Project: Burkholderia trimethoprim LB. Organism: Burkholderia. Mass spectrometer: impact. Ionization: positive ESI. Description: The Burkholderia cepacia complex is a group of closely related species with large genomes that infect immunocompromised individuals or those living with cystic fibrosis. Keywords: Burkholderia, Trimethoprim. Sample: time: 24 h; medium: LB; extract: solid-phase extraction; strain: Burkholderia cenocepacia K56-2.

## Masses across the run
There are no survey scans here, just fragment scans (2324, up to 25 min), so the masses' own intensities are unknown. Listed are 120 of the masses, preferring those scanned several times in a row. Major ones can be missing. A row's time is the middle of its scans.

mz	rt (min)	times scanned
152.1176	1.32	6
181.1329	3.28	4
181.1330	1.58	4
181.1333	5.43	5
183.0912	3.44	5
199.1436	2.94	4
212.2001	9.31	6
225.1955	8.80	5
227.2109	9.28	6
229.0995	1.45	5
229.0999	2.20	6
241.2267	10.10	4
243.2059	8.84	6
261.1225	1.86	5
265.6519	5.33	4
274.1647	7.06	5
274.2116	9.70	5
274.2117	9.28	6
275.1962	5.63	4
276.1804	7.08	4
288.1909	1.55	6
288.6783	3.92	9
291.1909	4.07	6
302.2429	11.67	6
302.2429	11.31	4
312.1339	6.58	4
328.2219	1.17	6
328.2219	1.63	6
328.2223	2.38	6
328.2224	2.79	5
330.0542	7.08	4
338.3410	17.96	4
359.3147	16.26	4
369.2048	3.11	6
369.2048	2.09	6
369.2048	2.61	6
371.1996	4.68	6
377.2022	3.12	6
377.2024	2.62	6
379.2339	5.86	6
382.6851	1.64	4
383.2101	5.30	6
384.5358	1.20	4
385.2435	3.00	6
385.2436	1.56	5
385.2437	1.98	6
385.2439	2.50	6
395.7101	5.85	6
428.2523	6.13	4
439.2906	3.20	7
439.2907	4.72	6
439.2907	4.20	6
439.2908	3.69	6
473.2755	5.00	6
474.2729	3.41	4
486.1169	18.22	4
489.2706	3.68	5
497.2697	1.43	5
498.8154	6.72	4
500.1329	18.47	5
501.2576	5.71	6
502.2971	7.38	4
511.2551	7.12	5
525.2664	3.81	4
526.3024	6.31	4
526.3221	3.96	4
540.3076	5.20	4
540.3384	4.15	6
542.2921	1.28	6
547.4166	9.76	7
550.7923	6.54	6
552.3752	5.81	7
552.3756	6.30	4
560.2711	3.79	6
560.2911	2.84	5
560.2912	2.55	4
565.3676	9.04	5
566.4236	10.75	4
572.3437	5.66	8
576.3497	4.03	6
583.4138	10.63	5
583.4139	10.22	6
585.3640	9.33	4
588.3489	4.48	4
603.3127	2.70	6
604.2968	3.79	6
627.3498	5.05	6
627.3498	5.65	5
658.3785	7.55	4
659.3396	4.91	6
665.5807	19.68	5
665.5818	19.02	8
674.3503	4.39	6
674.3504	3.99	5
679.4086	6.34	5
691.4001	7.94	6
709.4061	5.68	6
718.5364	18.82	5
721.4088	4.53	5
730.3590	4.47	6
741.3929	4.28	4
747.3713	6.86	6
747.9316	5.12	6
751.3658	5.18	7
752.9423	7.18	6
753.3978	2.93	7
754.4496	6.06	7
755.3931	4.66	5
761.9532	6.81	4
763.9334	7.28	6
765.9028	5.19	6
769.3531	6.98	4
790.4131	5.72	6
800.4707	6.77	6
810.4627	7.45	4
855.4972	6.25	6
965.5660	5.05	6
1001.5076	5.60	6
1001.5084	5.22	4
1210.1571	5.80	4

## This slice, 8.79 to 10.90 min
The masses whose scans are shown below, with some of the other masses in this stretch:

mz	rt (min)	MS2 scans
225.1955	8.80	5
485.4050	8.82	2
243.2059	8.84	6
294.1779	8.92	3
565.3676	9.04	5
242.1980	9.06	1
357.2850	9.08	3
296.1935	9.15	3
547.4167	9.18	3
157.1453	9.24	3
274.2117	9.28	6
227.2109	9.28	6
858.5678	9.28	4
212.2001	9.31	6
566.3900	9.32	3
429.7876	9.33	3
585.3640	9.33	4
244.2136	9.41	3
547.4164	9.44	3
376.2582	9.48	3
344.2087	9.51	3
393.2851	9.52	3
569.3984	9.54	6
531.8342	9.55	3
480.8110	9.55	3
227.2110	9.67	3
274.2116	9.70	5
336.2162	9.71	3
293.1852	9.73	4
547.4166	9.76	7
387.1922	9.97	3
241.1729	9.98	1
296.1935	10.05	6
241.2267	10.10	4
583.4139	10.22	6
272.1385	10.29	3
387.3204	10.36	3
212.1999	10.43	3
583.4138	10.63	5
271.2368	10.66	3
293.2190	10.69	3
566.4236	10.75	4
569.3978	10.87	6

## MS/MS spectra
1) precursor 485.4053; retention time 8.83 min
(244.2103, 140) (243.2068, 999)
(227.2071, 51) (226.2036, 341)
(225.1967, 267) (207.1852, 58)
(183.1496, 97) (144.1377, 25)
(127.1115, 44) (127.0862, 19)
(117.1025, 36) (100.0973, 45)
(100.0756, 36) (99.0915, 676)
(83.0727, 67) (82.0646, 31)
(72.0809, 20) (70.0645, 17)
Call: Possibly a dimer of the ion at 243.2068. Tentative formulas, best first: C26H53N4O4+ 0.40. Small ions: 99.0915 C5H11N2+.

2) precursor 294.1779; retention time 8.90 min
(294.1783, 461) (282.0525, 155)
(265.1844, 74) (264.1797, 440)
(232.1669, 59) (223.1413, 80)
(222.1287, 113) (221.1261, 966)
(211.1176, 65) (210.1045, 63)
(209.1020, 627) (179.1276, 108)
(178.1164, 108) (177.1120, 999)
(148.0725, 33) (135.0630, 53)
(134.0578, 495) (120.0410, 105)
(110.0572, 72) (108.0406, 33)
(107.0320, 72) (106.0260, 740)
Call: Likely formula C13H25N3O3 ([M+Na]+, ion C13H25N3NaO3+). Another ion of the same compound would help confirm this. Estimated probability 0.72.
Assigned peaks: 106.0260: C4H5NNaO+ | 110.0572: C4H9NNaO+ | 134.0578: C6H9NNaO+ | 221.1261: C10H18N2NaO2+ loss of C3H7NO | 223.1413: C10H20N2NaO2+ loss of C3H5NO | 294.1783: precursor

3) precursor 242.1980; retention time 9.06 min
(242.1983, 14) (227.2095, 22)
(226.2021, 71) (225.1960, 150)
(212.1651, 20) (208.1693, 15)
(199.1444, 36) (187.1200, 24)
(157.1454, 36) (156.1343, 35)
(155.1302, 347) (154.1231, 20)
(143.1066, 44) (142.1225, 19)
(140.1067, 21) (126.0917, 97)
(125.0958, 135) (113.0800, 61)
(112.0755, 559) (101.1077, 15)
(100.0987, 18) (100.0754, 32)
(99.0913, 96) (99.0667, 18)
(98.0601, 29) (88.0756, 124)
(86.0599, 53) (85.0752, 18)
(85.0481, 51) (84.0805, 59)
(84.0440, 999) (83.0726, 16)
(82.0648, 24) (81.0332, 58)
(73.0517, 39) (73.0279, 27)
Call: Small ions: 99.0913 C5H11N2+.

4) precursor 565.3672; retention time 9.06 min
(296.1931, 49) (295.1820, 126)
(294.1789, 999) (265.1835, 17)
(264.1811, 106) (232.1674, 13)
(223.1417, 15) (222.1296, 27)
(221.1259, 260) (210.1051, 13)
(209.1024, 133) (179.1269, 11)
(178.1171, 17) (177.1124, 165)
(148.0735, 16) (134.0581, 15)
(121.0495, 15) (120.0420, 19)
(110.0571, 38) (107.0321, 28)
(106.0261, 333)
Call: Best ion formula, uncertain: C26H50N6NaO6+. Estimated probability 0.66.
Assigned peaks: 106.0261: C4H5NNaO+ | 221.1259: C10H18N2NaO2+ | 294.1789: C13H25N3NaO3+

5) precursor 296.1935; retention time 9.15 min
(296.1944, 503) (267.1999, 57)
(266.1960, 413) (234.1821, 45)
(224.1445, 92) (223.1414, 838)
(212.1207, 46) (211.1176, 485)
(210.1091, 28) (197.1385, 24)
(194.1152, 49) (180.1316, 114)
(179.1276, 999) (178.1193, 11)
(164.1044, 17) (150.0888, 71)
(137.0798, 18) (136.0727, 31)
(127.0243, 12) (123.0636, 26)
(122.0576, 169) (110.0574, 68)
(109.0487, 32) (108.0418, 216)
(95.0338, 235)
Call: Likely Fragin, CCCCCCCC(=O)NCC(C(C)C)[N+]([O-])=NO (C13H27N3O3, [M+Na]+). Another ion of the same compound would help confirm this. Estimated probability 0.77.
Assigned peaks: 108.0418: C4H7NNaO+ | 110.0574: C4H9NNaO+ | 122.0576: C5H9NNaO+ | 150.0888: C7H13NNaO+ | 194.1152: C9H17NNaO2+ | 223.1414: C10H20N2NaO2+ loss of C3H7NO | 296.1944: precursor

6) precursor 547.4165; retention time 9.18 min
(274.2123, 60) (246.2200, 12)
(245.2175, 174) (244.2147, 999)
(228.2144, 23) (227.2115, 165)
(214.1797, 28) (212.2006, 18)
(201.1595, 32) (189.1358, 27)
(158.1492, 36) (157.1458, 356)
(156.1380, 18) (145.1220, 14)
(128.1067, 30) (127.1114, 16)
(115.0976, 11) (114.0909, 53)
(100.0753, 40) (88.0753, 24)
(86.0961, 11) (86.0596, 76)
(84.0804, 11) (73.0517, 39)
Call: Best ion formula, uncertain: C26H55N6O6+. Estimated probability 0.77.
Assigned peaks: 86.0596: C4H8NO+ | 100.0753: C5H10NO+ | 114.0909: C6H12NO+ | 227.2115: C13H27N2O+ | 274.2123: C13H28N3O3+

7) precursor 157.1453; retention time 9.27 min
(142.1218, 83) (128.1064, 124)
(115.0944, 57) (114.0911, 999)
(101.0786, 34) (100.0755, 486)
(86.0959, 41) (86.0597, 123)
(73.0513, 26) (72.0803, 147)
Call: Small ions: 114.0911 C6H12NO+, 100.0755 C5H10NO+, 86.0597 C4H8NO+, 72.0803 C4H10N+.

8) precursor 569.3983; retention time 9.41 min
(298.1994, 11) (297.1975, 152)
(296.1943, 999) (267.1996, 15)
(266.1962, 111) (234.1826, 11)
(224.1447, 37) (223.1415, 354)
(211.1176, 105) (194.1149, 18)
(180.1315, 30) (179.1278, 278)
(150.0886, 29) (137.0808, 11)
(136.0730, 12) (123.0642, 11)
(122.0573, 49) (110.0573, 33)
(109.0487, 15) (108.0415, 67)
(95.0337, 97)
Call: Best ion formula, uncertain: C26H54N6NaO6+. Estimated probability 0.76.
Assigned peaks: 95.0337: C2H7O4+ | 108.0415: C4H7NNaO+ | 122.0573: C5H9NNaO+ | 179.1278: C8H19O4+ | 223.1415: C10H20N2NaO2+ | 296.1943: C13H27N3NaO3+

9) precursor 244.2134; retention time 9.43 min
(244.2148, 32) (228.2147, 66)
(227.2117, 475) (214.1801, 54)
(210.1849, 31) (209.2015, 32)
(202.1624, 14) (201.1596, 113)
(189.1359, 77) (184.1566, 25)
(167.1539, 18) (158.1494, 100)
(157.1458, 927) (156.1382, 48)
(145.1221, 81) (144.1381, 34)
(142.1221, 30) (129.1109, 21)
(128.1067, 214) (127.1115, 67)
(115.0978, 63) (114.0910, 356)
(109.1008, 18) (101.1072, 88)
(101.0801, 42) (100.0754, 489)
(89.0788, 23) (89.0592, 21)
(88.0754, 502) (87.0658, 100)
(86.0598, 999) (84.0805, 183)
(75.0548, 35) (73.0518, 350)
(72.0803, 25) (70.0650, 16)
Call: Small ions: 115.0978 C4H11N4+, 101.1072 C5H13N2+.

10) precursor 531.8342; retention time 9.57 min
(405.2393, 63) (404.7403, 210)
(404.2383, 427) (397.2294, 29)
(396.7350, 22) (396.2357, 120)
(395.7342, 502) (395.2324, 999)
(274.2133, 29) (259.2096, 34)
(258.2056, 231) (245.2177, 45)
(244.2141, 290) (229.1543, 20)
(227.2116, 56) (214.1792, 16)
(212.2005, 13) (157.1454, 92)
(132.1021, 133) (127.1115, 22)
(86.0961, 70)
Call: Small ions: 132.1021 C6H14NO2+, 86.0961 C5H12N+.

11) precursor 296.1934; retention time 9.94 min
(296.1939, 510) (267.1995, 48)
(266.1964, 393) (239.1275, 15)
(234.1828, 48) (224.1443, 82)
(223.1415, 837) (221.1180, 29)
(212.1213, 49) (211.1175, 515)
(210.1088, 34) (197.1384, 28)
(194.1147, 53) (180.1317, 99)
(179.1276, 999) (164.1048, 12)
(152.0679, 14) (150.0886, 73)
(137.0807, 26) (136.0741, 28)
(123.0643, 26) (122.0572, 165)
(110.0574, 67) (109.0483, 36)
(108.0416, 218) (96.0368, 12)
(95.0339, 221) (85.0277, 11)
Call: Likely Fragin, CCCCCCCC(=O)NCC(C(C)C)[N+]([O-])=NO (C13H27N3O3, [M+Na]+). Another ion of the same compound would help confirm this. Estimated probability 0.77.
Assigned peaks: 108.0416: C4H7NNaO+ | 110.0574: C4H9NNaO+ | 122.0572: C5H9NNaO+ | 150.0886: C7H13NNaO+ | 194.1147: C9H17NNaO2+ | 223.1415: C10H20N2NaO2+ loss of C3H7NO | 296.1939: precursor

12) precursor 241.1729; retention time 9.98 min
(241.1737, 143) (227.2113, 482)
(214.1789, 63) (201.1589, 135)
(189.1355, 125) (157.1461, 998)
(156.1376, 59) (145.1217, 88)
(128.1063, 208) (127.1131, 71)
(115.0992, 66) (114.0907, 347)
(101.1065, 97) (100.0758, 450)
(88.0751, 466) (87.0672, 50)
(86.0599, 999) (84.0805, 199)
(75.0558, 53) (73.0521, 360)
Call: Small ions: 101.1065 C5H13N2+, 84.0805 C5H10N+.

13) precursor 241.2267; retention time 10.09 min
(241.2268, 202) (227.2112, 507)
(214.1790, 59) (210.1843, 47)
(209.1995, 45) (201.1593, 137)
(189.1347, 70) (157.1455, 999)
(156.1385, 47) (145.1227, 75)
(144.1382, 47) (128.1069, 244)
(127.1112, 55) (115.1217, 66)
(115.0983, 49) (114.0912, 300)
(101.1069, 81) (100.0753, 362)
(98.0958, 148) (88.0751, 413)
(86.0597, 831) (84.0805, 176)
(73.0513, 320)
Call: Best ion formula, uncertain: C14H29N2O+. Estimated probability 0.78.
Assigned peaks: 84.0805: C5H10N+ | 86.0597: C4H8NO+ | 88.0751: C4H10NO+ | 98.0958: C6H12N+ | 100.0753: C5H10NO+ | 101.1069: C5H13N2+ | 114.0912: C6H12NO+ | 127.1112: C8H15O+ | 128.1069: C7H14NO+ | 144.1382: C8H18NO+ loss of C6H11N | 156.1385: C9H18NO+ loss of C5H11N | 210.1843: C13H24NO+ loss of CH5N | 227.2112: C13H27N2O+ loss of CH2 | 241.2268: precursor

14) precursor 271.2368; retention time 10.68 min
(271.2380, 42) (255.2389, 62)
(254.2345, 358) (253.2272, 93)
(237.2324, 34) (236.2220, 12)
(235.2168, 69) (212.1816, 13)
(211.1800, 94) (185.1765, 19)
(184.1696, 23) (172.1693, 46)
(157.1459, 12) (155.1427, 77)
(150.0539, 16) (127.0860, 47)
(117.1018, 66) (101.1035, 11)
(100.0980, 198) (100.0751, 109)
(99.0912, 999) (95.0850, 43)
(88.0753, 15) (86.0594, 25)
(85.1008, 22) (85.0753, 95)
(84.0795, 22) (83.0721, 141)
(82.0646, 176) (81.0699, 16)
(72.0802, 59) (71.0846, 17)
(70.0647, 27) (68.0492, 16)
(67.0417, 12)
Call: Likely formula C15H30N2O2 ([M+H]+, ion C15H31N2O2+). Estimated probability 0.76.
Assigned peaks: 72.0802: C4H10N+ | 82.0646: C5H8N+ | 85.0753: C4H9N2+ | 95.0850: C7H11+ | 99.0912: C5H11N2+ | 100.0751: C5H10NO+ | 117.1018: C5H13N2O+ | 127.0860: C6H11N2O+ | 155.1427: C10H19O+ | 172.1693: C10H22NO+ loss of C5H9NO | 211.1800: C12H23N2O+ loss of C3H8O | 235.2168: C15H27N2+ loss of 2 H2O | 253.2272: C15H29N2O+ loss of H2O | 271.2380: precursor

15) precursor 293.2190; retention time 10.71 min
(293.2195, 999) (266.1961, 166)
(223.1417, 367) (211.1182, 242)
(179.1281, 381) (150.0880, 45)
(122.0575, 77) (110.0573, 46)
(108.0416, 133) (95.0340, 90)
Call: Appears at about the same time as scan 14, and the two masses fit one molecule, C15H30N2O2, as [M+H]+ there and [M+Na]+ here. That would make the ion C15H30N2NaO2+.
Assigned peaks: 108.0416: C4H7NNaO+ | 110.0573: C4H9NNaO+ | 122.0575: C5H9NNaO+ | 150.0880: C7H13NNaO+ | 223.1417: C10H20N2NaO2+ loss of C5H10 | 293.2195: precursor

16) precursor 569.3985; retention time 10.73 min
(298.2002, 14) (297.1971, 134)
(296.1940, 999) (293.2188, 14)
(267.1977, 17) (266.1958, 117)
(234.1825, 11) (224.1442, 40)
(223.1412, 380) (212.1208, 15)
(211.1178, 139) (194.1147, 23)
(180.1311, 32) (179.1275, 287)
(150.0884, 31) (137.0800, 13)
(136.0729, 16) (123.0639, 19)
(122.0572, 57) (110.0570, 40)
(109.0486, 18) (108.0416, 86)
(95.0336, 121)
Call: Best ion formula, uncertain: C26H54N6NaO6+. Estimated probability 0.76.
Assigned peaks: 108.0416: C4H7NNaO+ | 110.0570: C4H9NNaO+ | 122.0572: C5H9NNaO+ | 179.1275: C8H19O4+ | 223.1412: C10H20N2NaO2+ | 296.1940: C13H27N3NaO3+

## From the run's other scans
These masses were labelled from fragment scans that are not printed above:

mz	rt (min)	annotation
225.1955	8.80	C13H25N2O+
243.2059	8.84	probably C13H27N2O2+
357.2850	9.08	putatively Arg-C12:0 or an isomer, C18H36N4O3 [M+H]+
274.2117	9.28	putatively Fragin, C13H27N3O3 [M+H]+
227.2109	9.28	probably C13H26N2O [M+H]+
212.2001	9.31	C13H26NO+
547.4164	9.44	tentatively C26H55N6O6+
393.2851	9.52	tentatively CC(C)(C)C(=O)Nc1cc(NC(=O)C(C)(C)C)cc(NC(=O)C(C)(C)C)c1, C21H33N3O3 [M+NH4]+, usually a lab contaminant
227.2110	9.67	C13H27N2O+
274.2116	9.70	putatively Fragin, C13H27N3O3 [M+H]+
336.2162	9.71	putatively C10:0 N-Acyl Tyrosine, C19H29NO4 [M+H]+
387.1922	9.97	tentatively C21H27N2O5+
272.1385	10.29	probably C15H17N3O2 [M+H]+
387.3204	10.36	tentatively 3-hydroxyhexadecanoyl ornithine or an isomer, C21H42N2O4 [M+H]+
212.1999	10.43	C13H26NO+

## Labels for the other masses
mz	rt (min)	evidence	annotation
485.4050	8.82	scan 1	unassigned
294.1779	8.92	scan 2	probably C13H25N3O3 [M+Na]+
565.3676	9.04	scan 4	tentatively C26H50N6NaO6+
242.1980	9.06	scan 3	unassigned
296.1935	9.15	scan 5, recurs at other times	likely Fragin, C13H27N3O3 [M+Na]+ (perhaps background, or a peak's tail)
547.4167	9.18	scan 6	tentatively C26H55N6O6+
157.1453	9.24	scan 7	unassigned
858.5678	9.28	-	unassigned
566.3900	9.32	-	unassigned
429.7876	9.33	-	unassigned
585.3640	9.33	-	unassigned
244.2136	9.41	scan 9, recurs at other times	unassigned (perhaps background, or a peak's tail)
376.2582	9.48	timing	probably [M+H]+ of the molecule that gives 393.2851 (C21H33N3O3), usually a lab contaminant
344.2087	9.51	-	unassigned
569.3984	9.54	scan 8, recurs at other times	tentatively C26H54N6NaO6+ (perhaps background, or a peak's tail)
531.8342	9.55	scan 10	unassigned
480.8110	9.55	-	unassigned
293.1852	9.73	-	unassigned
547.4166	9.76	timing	probably [2M+H]+ of the molecule that gives 274.2116 (putatively Fragin)
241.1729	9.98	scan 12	unassigned
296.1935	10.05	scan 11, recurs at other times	likely Fragin, C13H27N3O3 [M+Na]+ (perhaps background, or a peak's tail)
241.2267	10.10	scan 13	tentatively C14H29N2O+
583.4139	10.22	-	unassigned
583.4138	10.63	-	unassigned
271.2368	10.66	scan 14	probably C15H30N2O2 [M+H]+
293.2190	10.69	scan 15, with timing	probably [M+Na]+ of the molecule that gives 271.2368 (C15H30N2O2)
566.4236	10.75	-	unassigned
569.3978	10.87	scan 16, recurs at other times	tentatively C26H54N6NaO6+ (perhaps background, or a peak's tail)

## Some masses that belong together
- At 9.52 min, 2 masses probably come from one molecule, tentatively CC(C)(C)C(=O)Nc1cc(NC(=O)C(C)(C)C)cc(NC(=O)C(C)(C)C)c1 (C21H33N3O3), usually a lab contaminant: 393.2851 [M+NH4]+ and 376.2582 [M+H]+.
- At 9.70 min, 2 masses probably come from one molecule, putatively Fragin (C13H27N3O3): 274.2116 [M+H]+ and 547.4166 [2M+H]+.
- At 10.66 min, 2 masses probably come from one molecule, C15H30N2O2: 271.2368 [M+H]+ and 293.2190 [M+Na]+.